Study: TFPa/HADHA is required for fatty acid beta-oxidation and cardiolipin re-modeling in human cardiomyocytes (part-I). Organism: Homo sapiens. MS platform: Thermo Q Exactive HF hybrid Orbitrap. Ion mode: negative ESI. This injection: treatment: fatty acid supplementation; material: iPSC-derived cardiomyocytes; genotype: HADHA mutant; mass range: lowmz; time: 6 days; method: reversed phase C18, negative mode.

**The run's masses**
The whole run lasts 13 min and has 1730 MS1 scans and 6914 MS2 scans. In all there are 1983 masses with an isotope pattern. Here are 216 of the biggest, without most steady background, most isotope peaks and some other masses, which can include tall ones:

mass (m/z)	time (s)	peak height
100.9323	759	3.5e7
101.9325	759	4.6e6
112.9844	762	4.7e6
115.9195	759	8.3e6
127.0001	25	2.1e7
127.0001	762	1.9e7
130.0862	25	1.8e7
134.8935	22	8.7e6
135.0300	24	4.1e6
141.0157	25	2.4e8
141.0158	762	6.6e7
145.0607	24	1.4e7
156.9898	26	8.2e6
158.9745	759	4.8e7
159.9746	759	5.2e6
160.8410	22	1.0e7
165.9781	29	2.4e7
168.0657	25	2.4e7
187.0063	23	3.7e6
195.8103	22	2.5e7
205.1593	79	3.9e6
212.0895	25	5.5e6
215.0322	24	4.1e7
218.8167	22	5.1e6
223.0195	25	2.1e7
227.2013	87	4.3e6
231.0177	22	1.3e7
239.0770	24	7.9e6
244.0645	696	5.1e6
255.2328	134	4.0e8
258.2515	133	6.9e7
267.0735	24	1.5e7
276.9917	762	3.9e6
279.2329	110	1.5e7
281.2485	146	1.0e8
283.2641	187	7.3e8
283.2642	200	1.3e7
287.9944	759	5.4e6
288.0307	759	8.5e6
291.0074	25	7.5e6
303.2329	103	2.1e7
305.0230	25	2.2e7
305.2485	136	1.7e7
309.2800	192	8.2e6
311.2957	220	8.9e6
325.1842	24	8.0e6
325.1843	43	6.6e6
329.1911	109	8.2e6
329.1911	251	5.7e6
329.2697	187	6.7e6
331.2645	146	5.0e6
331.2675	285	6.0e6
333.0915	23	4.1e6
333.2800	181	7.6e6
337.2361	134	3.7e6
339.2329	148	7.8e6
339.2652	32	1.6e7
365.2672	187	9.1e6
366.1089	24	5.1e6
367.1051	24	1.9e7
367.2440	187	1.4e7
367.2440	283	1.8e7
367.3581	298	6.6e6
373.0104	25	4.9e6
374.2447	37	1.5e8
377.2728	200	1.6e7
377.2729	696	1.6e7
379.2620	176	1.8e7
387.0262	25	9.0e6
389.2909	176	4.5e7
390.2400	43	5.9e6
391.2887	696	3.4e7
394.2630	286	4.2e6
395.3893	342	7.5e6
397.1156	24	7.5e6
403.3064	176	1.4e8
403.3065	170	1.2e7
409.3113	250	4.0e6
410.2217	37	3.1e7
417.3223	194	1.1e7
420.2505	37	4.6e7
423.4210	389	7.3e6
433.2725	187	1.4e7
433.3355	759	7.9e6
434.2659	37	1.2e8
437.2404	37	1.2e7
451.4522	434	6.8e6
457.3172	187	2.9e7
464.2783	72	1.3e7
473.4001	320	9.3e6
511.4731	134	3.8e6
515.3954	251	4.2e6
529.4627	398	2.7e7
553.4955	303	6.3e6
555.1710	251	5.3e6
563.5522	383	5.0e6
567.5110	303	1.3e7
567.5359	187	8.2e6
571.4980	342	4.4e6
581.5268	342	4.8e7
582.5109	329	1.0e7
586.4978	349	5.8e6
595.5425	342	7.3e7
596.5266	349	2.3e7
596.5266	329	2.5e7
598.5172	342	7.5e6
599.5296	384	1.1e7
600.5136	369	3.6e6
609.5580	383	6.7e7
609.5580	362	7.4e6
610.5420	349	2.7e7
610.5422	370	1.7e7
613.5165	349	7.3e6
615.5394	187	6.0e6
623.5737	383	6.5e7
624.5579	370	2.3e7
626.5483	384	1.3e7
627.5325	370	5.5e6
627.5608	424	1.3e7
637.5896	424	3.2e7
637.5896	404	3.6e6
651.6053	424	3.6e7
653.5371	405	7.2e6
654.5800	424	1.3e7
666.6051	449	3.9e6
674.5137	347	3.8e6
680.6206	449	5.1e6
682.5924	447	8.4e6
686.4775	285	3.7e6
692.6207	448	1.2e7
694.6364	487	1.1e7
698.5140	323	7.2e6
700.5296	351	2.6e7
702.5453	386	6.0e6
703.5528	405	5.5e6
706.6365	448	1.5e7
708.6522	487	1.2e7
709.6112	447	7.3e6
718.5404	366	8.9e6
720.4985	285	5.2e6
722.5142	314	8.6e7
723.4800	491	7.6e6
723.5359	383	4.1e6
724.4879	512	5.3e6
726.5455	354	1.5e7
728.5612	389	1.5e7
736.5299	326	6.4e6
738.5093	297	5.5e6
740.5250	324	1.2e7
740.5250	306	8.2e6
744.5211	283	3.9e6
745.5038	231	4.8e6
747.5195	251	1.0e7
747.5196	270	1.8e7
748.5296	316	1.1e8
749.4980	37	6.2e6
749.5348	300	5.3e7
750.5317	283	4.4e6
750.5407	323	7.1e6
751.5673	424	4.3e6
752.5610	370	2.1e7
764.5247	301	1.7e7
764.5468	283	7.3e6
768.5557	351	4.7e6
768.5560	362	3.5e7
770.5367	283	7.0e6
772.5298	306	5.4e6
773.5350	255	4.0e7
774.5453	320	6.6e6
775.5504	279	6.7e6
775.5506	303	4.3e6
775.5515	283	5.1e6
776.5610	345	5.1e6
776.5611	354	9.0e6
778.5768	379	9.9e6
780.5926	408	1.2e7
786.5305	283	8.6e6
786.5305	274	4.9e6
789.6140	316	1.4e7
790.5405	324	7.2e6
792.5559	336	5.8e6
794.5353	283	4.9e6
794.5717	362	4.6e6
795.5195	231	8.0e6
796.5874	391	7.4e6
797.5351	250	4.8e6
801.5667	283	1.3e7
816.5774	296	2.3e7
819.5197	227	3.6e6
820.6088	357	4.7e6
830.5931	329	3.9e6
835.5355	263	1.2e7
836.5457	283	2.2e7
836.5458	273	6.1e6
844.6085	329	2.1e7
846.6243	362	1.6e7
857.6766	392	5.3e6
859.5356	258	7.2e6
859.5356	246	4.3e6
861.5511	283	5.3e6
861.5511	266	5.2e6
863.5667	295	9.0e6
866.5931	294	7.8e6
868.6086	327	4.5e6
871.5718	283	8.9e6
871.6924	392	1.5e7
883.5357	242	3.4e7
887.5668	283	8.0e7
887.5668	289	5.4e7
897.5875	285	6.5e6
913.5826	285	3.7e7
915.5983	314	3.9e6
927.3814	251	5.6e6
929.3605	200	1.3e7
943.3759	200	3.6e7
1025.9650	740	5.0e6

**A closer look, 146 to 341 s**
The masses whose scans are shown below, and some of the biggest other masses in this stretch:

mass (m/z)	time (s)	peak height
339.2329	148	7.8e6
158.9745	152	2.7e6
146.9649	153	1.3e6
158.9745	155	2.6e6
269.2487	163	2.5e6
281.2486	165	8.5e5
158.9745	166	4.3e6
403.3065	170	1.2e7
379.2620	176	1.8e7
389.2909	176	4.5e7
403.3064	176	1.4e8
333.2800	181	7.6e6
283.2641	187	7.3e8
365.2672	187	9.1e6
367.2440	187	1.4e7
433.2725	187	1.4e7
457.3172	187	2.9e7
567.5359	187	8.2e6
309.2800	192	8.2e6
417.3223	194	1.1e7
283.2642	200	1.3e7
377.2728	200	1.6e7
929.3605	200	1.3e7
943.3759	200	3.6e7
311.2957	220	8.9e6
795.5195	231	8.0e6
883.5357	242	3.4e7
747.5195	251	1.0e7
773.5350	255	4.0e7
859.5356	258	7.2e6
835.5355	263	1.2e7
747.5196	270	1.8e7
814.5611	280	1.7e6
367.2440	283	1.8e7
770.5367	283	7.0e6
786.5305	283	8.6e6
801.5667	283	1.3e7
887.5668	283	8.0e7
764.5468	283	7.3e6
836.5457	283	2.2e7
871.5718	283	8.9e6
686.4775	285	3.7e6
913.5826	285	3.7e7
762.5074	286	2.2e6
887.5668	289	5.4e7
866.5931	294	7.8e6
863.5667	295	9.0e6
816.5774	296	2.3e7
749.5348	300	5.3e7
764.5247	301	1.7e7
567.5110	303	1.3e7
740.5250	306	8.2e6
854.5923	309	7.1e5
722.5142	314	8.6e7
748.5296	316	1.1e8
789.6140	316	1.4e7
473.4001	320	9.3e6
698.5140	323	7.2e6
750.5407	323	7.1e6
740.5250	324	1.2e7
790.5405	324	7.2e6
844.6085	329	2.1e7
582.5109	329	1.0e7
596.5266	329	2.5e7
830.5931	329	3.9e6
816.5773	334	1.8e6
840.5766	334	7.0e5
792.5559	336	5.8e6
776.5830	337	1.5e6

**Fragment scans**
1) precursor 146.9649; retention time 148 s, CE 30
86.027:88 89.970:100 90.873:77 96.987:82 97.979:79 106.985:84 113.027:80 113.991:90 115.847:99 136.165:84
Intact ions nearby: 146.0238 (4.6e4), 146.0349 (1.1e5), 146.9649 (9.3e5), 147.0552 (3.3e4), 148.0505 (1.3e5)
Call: Likely inorganic or metal-containing ion.

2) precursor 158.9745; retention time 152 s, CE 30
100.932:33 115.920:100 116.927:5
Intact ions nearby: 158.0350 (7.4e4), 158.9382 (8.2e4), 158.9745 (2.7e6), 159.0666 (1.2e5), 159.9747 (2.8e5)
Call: Likely inorganic or metal-containing ion.

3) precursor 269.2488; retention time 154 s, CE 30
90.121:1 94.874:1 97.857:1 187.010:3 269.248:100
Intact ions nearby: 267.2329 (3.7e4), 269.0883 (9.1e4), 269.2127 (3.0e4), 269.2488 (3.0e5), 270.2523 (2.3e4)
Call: Best ion formula, uncertain: C17H33O2-.

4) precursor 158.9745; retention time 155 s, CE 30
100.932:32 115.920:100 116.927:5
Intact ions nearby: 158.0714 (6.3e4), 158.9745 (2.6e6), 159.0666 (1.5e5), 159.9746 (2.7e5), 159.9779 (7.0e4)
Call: Likely inorganic or metal-containing ion.

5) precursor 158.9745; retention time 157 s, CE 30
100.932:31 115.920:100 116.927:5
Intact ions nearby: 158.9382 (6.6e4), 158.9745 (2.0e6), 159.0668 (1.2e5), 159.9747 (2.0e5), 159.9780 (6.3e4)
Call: Likely inorganic or metal-containing ion.

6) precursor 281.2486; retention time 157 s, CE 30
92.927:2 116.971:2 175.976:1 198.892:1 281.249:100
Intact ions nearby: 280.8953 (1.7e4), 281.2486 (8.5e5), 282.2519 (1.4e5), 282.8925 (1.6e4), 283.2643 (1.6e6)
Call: Best ion formula, uncertain: C18H33O2-.

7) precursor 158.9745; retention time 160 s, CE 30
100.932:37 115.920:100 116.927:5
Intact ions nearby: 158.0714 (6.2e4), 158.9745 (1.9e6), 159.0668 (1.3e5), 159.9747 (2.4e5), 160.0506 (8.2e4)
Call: Likely inorganic or metal-containing ion.

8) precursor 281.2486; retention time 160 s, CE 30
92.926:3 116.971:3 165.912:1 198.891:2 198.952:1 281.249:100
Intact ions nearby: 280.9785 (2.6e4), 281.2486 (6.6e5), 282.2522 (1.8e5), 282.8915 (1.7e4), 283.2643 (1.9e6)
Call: Likely inorganic or metal-containing ion.

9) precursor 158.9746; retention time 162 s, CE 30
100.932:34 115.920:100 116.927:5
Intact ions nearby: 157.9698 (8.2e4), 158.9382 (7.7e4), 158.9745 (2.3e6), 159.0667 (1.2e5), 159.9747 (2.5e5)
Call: Likely inorganic or metal-containing ion.

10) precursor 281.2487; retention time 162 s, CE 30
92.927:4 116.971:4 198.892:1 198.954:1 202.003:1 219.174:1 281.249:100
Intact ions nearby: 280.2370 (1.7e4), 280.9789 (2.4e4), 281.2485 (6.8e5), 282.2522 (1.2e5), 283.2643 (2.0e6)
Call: Likely inorganic or metal-containing ion.

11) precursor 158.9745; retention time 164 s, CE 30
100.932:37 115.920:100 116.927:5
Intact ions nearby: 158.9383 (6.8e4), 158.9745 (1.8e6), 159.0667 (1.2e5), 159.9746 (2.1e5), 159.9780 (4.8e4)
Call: Likely inorganic or metal-containing ion.

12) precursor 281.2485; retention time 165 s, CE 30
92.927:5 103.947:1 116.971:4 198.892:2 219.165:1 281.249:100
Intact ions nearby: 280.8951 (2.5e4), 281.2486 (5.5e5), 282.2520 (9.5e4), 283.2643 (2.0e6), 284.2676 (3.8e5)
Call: Likely inorganic or metal-containing ion. A better scan would help confirm this.

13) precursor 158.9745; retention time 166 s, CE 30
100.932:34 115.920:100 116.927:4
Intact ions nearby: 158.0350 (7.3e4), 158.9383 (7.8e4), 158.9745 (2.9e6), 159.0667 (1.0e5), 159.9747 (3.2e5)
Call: Likely inorganic or metal-containing ion.

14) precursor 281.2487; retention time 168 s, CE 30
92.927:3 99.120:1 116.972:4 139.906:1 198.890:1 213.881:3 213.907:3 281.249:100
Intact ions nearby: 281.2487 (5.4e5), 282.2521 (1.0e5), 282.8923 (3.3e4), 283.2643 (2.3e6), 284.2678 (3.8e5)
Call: Likely inorganic or metal-containing ion. A better scan would help confirm this.

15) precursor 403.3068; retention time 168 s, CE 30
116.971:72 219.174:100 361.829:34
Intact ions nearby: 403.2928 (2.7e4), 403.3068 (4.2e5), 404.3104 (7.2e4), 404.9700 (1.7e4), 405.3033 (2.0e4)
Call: Best ion formula, uncertain: C22H43O6-.

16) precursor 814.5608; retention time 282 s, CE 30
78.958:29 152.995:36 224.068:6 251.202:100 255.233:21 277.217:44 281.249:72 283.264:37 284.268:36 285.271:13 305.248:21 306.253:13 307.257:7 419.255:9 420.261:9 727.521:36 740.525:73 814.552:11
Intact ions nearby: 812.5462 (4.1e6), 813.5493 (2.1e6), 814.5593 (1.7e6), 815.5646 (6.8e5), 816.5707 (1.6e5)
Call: Lipid: PC 16:2_18:1 (C42H78NO8P, [M+CH3COO]-).
Peak formulas, by exact mass: 152.995 C3H6O5P- | 224.068 C7H15NO5P- | 251.202 C16H27O2- | 255.233 C16H31O2- | 277.217 C18H29O2- | 281.249 C18H33O2- | 283.264 C18H35O2- | 305.248 C20H33O2- | 740.525 C41H75NO8P- loss of C3H6O2 | 814.552 C44H81NO10P- precursor

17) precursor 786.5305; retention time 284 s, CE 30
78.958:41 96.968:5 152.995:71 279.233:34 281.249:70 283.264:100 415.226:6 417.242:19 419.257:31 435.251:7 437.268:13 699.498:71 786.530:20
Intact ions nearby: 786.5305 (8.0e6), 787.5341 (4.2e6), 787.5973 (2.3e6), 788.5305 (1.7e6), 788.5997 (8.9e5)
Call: Best ion formula, uncertain: C40H78NNaO10P-. Another ion of the same compound would help confirm this.
Peak formulas, by exact mass: 279.233 C18H31O2- | 281.249 C18H33O2- | 283.264 C18H35O2- | 435.251 C21H40O7P- | 437.268 C21H42O7P- | 699.498 C39H72O8P- | 786.530 C40H78NNaO10P- precursor

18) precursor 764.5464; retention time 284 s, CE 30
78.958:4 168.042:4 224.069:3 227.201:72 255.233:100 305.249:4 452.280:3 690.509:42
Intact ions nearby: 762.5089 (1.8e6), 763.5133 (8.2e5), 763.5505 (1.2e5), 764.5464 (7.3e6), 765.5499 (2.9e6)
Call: The fragments point to phosphatidylcholine: PC 14:0_16:0, C38H76NO8P, [M+CH3COO]-.
Peak formulas, by exact mass: 168.042 C4H11NO4P- | 227.201 C14H27O2- | 255.233 C16H31O2- | 690.509 C37H73NO8P- loss of C3H6O2

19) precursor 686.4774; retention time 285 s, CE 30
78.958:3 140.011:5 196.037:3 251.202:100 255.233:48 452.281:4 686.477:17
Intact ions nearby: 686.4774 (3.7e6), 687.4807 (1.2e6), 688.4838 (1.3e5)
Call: phosphatidylethanolamine; PE 16:0_16:2; C37H70NO8P; [M-H]-.
Peak formulas, by exact mass: 140.011 C2H7NO4P- | 251.202 C16H27O2- | 255.233 C16H31O2- | 686.477 C37H69NO8P- precursor

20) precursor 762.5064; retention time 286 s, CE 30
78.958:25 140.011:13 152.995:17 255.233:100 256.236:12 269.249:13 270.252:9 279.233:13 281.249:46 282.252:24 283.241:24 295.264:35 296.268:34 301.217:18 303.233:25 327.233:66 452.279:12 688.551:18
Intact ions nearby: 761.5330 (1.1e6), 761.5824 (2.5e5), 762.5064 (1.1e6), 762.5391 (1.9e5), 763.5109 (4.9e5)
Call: phosphatidylethanolamine; PE 16:0_22:6; C43H74NO8P; [M-H]-.
Peak formulas, by exact mass: 140.011 C2H7NO4P- | 152.995 C3H6O5P- | 255.233 C16H31O2- | 269.249 C17H33O2- | 279.233 C18H31O2- | 281.249 C18H33O2- | 295.264 C19H35O2- | 301.217 C20H29O2- | 303.233 C20H31O2- | 327.233 C22H31O2- | 452.279 C21H43NO7P-

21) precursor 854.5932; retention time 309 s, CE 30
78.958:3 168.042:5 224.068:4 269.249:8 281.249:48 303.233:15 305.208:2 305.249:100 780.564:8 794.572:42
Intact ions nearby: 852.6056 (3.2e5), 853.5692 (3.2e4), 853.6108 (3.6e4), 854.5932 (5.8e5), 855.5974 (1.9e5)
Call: Lipid: PC 18:1_20:3 (C46H84NO8P, [M+HCOO]-). Chain lengths come from the fragments; sn-positions and double-bond positions are open.
Peak formulas, by exact mass: 168.042 C4H11NO4P- | 269.249 C17H33O2- | 281.249 C18H33O2- | 303.233 C20H31O2- | 305.249 C20H33O2- | 794.572 C45H81NO8P- loss of C2H4O2

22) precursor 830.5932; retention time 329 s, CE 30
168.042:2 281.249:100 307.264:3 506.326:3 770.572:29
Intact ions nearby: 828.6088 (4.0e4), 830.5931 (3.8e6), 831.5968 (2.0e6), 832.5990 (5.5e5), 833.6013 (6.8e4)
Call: The fragments point to phosphatidylcholine: PC 18:1_18:1, C44H84NO8P, [M+HCOO]-.
Peak formulas, by exact mass: 281.249 C18H33O2- | 770.572 C43H81NO8P- loss of C2H4O2

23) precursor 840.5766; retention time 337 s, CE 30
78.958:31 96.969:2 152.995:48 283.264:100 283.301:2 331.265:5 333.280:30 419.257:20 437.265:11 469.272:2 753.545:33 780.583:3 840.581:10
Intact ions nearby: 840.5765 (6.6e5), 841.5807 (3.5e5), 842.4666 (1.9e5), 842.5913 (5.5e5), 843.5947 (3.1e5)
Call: Lipid: PS 18:0_22:3 (C46H84NO10P, [M-H]-).
Peak formulas, by exact mass: 152.995 C3H6O5P- | 283.264 C18H35O2- | 331.265 C22H35O2- | 333.280 C22H37O2- | 419.257 C21H40O6P- | 753.545 C43H78O8P- loss of C3H5NO2 | 840.581 C46H83NO10P- precursor

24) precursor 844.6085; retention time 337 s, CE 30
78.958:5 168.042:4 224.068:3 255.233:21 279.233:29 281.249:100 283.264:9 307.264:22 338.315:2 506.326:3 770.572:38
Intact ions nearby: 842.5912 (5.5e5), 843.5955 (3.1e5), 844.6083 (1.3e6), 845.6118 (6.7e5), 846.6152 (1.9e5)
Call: Comes out with scan 22, and the two masses fit one molecule, C44H84NO8P, as [M+HCOO]- there and [M+CH3COO]- here. The fragments point to phosphatidylcholine: PC 18:1_18:1, C44H84NO8P, [M+CH3COO]-. Double-bond positions are not determined.
Peak formulas, by exact mass: 255.233 C16H31O2- | 279.233 C18H31O2- | 281.249 C18H33O2- | 283.264 C18H35O2- | 307.264 C20H35O2- | 770.572 C43H81NO8P- loss of C3H6O2

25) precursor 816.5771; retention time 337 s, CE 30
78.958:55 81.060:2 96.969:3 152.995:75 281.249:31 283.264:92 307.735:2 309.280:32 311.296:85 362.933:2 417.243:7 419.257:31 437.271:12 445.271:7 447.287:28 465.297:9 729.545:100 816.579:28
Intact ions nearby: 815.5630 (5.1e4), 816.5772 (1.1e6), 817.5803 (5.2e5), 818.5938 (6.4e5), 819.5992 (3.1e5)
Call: PS 38:1, C44H84NO10P, [M-H]-; phosphatidylserine by its class-specific fragments.
Peak formulas, by exact mass: 281.249 C18H33O2- | 283.264 C18H35O2- | 309.280 C20H37O2- | 311.296 C20H39O2- | 417.243 C28H33O3- | 419.257 C21H40O6P- | 437.271 C28H37O4- | 445.271 C23H42O6P- | 729.545 C41H78O8P- loss of C3H5NO2 | 816.579 C44H83NO10P- precursor

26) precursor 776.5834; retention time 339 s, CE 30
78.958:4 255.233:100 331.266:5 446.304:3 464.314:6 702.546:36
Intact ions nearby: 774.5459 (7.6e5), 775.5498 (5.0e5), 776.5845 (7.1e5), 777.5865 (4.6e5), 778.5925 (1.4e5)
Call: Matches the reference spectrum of PC O-32:1: C40H80NO7P, ion [M+CH3COO]-. Belongs to ether phosphatidylcholine.
Peak formulas, by exact mass: 255.233 C16H31O2- | 446.304 C23H45NO5P- | 464.314 C23H47NO6P- | 702.546 C39H77NO7P- loss of C3H6O2

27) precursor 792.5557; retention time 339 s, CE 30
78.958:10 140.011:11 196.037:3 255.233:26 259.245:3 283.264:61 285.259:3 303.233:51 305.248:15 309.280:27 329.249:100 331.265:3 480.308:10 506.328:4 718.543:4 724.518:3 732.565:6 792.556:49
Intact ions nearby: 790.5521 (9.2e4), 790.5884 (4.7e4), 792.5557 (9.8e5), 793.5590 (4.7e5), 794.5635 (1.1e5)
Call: Level 3: PE 40:5 | C45H80NO8P | [M-H]-.
Peak formulas, by exact mass: 140.011 C6H4O4-• | 255.233 C16H31O2- | 283.264 C18H35O2- | 303.233 C20H31O2- | 305.248 C20H33O2- | 309.280 C20H37O2- | 329.249 C22H33O2- | 792.556 C45H79NO8P- precursor

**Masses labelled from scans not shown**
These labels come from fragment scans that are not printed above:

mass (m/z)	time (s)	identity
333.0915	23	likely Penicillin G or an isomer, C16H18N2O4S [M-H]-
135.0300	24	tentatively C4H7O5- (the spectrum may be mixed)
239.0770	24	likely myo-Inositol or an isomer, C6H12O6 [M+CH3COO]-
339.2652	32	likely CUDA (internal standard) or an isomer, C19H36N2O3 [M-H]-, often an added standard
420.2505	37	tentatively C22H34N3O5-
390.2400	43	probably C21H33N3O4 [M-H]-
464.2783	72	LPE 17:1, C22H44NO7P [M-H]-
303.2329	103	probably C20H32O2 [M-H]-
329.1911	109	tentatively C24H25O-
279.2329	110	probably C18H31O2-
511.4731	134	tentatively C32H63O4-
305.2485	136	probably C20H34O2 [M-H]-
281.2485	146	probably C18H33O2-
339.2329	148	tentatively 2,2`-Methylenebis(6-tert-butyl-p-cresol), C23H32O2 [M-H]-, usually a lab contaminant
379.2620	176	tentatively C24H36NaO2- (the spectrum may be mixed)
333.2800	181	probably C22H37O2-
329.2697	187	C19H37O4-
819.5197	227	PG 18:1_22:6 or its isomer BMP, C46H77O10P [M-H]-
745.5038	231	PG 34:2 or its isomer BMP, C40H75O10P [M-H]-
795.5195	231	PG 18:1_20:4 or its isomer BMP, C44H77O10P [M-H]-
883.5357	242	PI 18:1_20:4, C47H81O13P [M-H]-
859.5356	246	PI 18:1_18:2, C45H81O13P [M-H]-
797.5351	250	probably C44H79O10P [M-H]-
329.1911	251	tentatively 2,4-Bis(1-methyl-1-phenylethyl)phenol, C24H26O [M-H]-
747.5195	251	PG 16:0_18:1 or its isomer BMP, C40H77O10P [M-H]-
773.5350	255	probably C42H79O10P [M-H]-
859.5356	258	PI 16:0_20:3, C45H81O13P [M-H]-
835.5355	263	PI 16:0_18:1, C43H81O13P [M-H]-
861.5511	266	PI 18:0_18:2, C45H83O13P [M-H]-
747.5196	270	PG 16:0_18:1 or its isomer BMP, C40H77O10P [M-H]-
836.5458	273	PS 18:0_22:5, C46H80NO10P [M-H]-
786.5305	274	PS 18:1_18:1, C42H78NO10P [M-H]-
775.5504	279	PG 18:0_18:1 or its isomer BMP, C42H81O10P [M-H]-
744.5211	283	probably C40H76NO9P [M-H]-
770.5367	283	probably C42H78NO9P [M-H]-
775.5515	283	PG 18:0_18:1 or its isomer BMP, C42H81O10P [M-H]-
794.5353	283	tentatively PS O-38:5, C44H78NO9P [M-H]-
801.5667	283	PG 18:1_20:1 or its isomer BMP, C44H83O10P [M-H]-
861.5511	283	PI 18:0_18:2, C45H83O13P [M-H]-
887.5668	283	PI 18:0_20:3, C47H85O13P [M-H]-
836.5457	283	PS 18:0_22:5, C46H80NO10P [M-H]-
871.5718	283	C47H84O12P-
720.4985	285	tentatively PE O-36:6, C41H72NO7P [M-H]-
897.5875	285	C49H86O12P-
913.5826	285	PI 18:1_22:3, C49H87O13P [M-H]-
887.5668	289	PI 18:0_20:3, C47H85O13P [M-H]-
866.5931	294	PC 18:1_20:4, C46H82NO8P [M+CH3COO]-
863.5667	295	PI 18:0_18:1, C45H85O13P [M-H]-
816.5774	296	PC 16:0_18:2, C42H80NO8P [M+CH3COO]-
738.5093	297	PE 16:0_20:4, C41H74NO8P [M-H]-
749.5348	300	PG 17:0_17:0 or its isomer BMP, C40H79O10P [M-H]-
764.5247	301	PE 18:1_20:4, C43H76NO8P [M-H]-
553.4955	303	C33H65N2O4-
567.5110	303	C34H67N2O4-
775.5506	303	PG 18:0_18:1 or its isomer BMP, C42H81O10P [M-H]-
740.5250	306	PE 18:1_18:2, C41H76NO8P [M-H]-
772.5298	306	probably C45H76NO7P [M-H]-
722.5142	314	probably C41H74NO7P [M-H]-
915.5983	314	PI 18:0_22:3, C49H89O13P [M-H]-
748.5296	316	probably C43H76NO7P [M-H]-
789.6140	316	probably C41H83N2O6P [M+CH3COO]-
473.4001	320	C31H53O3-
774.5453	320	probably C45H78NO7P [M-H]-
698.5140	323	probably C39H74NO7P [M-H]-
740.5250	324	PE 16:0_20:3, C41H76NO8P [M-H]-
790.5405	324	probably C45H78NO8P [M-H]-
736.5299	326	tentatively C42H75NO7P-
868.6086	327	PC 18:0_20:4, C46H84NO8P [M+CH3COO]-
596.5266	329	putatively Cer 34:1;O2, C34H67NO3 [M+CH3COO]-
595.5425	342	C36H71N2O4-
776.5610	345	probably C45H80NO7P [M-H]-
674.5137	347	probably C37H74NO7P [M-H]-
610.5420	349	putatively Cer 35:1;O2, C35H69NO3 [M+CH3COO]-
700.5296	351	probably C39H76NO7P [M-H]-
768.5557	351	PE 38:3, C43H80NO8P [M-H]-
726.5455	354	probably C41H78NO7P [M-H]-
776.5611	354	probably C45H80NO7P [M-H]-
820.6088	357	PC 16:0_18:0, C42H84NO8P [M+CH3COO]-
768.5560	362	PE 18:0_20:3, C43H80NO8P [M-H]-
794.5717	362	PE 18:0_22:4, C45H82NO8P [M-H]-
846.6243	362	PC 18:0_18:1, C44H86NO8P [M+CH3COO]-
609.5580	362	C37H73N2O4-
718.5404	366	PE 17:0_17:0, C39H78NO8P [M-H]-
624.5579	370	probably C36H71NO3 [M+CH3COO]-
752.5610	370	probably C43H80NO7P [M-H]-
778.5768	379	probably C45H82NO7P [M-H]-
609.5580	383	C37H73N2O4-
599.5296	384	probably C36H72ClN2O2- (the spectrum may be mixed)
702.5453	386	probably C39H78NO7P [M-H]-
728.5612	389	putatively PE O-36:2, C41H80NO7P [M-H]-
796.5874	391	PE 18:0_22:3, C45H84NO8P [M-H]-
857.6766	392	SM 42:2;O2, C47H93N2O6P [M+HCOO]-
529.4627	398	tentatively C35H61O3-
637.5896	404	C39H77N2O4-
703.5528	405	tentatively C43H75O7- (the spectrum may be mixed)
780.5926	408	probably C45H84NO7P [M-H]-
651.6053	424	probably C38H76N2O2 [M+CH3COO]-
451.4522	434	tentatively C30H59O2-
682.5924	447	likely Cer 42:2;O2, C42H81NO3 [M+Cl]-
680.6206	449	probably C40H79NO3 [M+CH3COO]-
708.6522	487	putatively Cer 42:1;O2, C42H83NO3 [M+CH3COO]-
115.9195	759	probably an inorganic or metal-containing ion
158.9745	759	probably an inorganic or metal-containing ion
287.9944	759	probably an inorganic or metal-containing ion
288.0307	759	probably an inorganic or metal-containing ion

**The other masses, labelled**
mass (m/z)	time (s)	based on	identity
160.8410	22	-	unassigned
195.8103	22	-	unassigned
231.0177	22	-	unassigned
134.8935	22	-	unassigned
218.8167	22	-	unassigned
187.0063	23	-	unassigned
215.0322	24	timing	probably [M+Cl]- of the molecule that gives 239.0770 (likely myo-Inositol or an isomer)
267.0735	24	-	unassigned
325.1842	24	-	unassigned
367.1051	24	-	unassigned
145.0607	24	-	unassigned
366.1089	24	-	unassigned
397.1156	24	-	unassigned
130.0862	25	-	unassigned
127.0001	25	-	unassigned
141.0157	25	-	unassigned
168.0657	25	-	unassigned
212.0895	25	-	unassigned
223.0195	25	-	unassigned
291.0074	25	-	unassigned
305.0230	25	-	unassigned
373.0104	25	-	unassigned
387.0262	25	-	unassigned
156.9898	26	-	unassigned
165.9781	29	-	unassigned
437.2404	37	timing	probably [M+NO3]- of the molecule that gives 420.2505 (tentatively C21H33N3O3)
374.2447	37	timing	probably [M-H]- of the molecule that gives 420.2505 (tentatively C21H33N3O3)
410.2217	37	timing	probably [M+Cl]- of the molecule that gives 420.2505 (tentatively C21H33N3O3)
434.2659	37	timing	probably [M+CH3COO]- of the molecule that gives 420.2505 (tentatively C21H33N3O3)
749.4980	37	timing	probably [2M-H]- of the molecule that gives 420.2505 (tentatively C21H33N3O3)
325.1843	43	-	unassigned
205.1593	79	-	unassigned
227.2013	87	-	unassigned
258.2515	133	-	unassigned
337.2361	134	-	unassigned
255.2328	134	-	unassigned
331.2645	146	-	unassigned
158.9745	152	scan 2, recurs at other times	probably an inorganic or metal-containing ion (perhaps background, or a peak's tail)
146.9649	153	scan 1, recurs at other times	probably an inorganic or metal-containing ion (perhaps background, or a peak's tail)
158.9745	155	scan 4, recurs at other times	probably an inorganic or metal-containing ion (perhaps background, or a peak's tail)
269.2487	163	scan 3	tentatively C17H33O2-
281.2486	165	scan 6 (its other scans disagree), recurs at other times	tentatively C18H33O2- (perhaps background, or a peak's tail)
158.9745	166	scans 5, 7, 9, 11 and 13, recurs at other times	probably an inorganic or metal-containing ion (perhaps background, or a peak's tail)
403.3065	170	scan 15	tentatively C22H43O6-
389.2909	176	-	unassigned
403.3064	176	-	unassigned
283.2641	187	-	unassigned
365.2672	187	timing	probably [M-H+CH3COONa]- of the molecule that gives 329.2697 (C18H36O2)
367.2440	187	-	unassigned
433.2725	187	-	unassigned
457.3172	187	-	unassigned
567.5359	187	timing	probably [2M-H]- of the molecule that gives 329.2697 (C18H36O2)
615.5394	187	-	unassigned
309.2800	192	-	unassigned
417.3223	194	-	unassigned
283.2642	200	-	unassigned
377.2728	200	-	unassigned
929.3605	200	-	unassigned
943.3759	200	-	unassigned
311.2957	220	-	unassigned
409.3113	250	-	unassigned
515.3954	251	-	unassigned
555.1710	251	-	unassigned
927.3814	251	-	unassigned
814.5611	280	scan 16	PC 16:2_18:1, C42H78NO8P [M+CH3COO]-
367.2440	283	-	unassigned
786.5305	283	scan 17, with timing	probably [M-H+CH3COONa]- of the molecule that gives 764.5468 (PC 14:0_16:0)
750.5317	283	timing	probably [M+HCOO]- of the molecule that gives 764.5468 (PC 14:0_16:0)
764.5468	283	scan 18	PC 14:0_16:0, C38H76NO8P [M+CH3COO]-
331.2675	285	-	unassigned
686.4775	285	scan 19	PE 16:0_16:2, C37H70NO8P [M-H]-
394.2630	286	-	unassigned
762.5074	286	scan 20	PE 16:0_22:6, C43H74NO8P [M-H]-
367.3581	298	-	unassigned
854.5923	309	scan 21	PC 18:1_20:3, C46H84NO8P [M+HCOO]-
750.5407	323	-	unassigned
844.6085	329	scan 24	PC 18:1_18:1, C44H84NO8P [M+CH3COO]-
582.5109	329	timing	probably [M+HCOO]- of the molecule that gives 596.5266 (putatively Cer 34:1;O2)
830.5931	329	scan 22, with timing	probably [M+HCOO]- of the molecule that gives 844.6085 (PC 18:1_18:1)
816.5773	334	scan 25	PS 38:1, C44H84NO10P [M-H]-
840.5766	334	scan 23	PS 18:0_22:3, C46H84NO10P [M-H]-
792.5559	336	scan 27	PE 40:5, C45H80NO8P [M-H]-
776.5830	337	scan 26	putatively PC O-32:1, C40H80NO7P [M+CH3COO]-
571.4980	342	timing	probably [M+Cl]- of the molecule that gives 595.5425 (C34H68N2O2)
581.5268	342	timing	probably [M+HCOO]- of the molecule that gives 595.5425 (C34H68N2O2)
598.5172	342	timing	probably [M+NO3]- of the molecule that gives 595.5425 (C34H68N2O2)
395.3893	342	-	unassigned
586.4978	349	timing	probably [M+Cl]- of the molecule that gives 610.5420 (putatively Cer 35:1;O2)
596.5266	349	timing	probably [M+HCOO]- of the molecule that gives 610.5420 (putatively Cer 35:1;O2)
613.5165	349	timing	probably [M+NO3]- of the molecule that gives 610.5420 (putatively Cer 35:1;O2)
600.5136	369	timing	probably [M+Cl]- of the molecule that gives 624.5579 (C36H71NO3)
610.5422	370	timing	probably [M+HCOO]- of the molecule that gives 624.5579 (C36H71NO3)
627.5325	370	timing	probably [M+NO3]- of the molecule that gives 624.5579 (C36H71NO3)
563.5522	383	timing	probably [M-H]- of the molecule that gives 609.5580 (C36H72N2O2)
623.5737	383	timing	probably [M+CH3COO]- of the molecule that gives 609.5580 (C36H72N2O2)
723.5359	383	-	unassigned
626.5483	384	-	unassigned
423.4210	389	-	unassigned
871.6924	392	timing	probably [M+CH3COO]- of the molecule that gives 857.6766 (SM 42:2;O2)
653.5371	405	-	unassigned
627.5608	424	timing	probably [M+Cl]- of the molecule that gives 651.6053 (C38H76N2O2)
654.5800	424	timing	probably [M+NO3]- of the molecule that gives 651.6053 (C38H76N2O2)
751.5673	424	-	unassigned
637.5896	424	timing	probably [M+HCOO]- of the molecule that gives 651.6053 (C38H76N2O2)
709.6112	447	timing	probably [M+NO3]- of the molecule that gives 682.5924 (likely Cer 42:2;O2)
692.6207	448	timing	probably [M+HCOO]- of the molecule that gives 682.5924 (likely Cer 42:2;O2)
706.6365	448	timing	probably [M+CH3COO]- of the molecule that gives 682.5924 (likely Cer 42:2;O2)
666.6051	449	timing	probably [M+HCOO]- of the molecule that gives 680.6206 (C40H79NO3)
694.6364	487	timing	probably [M+HCOO]- of the molecule that gives 708.6522 (putatively Cer 42:1;O2)
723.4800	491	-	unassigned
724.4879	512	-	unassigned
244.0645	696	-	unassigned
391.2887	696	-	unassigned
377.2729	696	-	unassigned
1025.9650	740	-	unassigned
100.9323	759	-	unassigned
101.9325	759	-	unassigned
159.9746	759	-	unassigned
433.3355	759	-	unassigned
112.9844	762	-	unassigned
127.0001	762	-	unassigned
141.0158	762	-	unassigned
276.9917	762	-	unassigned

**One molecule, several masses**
- At 24 s, 2 masses probably come from one molecule, likely myo-Inositol or an isomer (C6H12O6): 239.0770 [M+CH3COO]- and 215.0322 [M+Cl]-.
- At 37 s, 6 masses probably come from one molecule, C21H33N3O3: 420.2505 [M+HCOO]-, 374.2447 [M-H]-, 434.2659 [M+CH3COO]-, 410.2217 [M+Cl]-, 437.2404 [M+NO3]- and 749.4980 [2M-H]-.
- At 187 s, 3 masses probably come from one molecule, C18H36O2: 329.2697 [M+HCOO]-, 365.2672 [M-H+CH3COONa]- and 567.5359 [2M-H]-.
- At 283 s, 3 masses probably come from one molecule, PC 14:0_16:0 (C38H76NO8P): 764.5468 [M+CH3COO]-, 750.5317 [M+HCOO]- and 786.5305 [M-H+CH3COONa]-.
- At 329 s, 2 masses probably come from one molecule, PC 18:1_18:1 (C44H84NO8P): 844.6085 [M+CH3COO]- and 830.5931 [M+HCOO]-.
- At 329 s, 2 masses probably come from one molecule, putatively Cer 34:1;O2 (C34H67NO3): 596.5266 [M+CH3COO]- and 582.5109 [M+HCOO]-.
- At 342 s, 4 masses probably come from one molecule, C34H68N2O2: 595.5425 [M+CH3COO]-, 581.5268 [M+HCOO]-, 571.4980 [M+Cl]- and 598.5172 [M+NO3]-.
- At 349 s, 4 masses probably come from one molecule, putatively Cer 35:1;O2 (C35H69NO3): 610.5420 [M+CH3COO]-, 596.5266 [M+HCOO]-, 586.4978 [M+Cl]- and 613.5165 [M+NO3]-.
- At 370 s, 4 masses probably come from one molecule, C36H71NO3: 624.5579 [M+CH3COO]-, 610.5422 [M+HCOO]-, 600.5136 [M+Cl]- and 627.5325 [M+NO3]-.
- At 383 s, 3 masses probably come from one molecule, C36H72N2O2: 609.5580 [M+HCOO]-, 563.5522 [M-H]- and 623.5737 [M+CH3COO]-.
- At 392 s, 2 masses probably come from one molecule, SM 42:2;O2 (C47H93N2O6P): 857.6766 [M+HCOO]- and 871.6924 [M+CH3COO]-.
- At 424 s, 4 masses probably come from one molecule, C38H76N2O2: 651.6053 [M+CH3COO]-, 637.5896 [M+HCOO]-, 627.5608 [M+Cl]- and 654.5800 [M+NO3]-.
- At 447 s, 4 masses probably come from one molecule, likely Cer 42:2;O2 (C42H81NO3): 682.5924 [M+Cl]-, 692.6207 [M+HCOO]-, 706.6365 [M+CH3COO]- and 709.6112 [M+NO3]-.
- At 449 s, 2 masses probably come from one molecule, C40H79NO3: 680.6206 [M+CH3COO]- and 666.6051 [M+HCOO]-.
- At 487 s, 2 masses probably come from one molecule, putatively Cer 42:1;O2 (C42H83NO3): 708.6522 [M+CH3COO]- and 694.6364 [M+HCOO]-.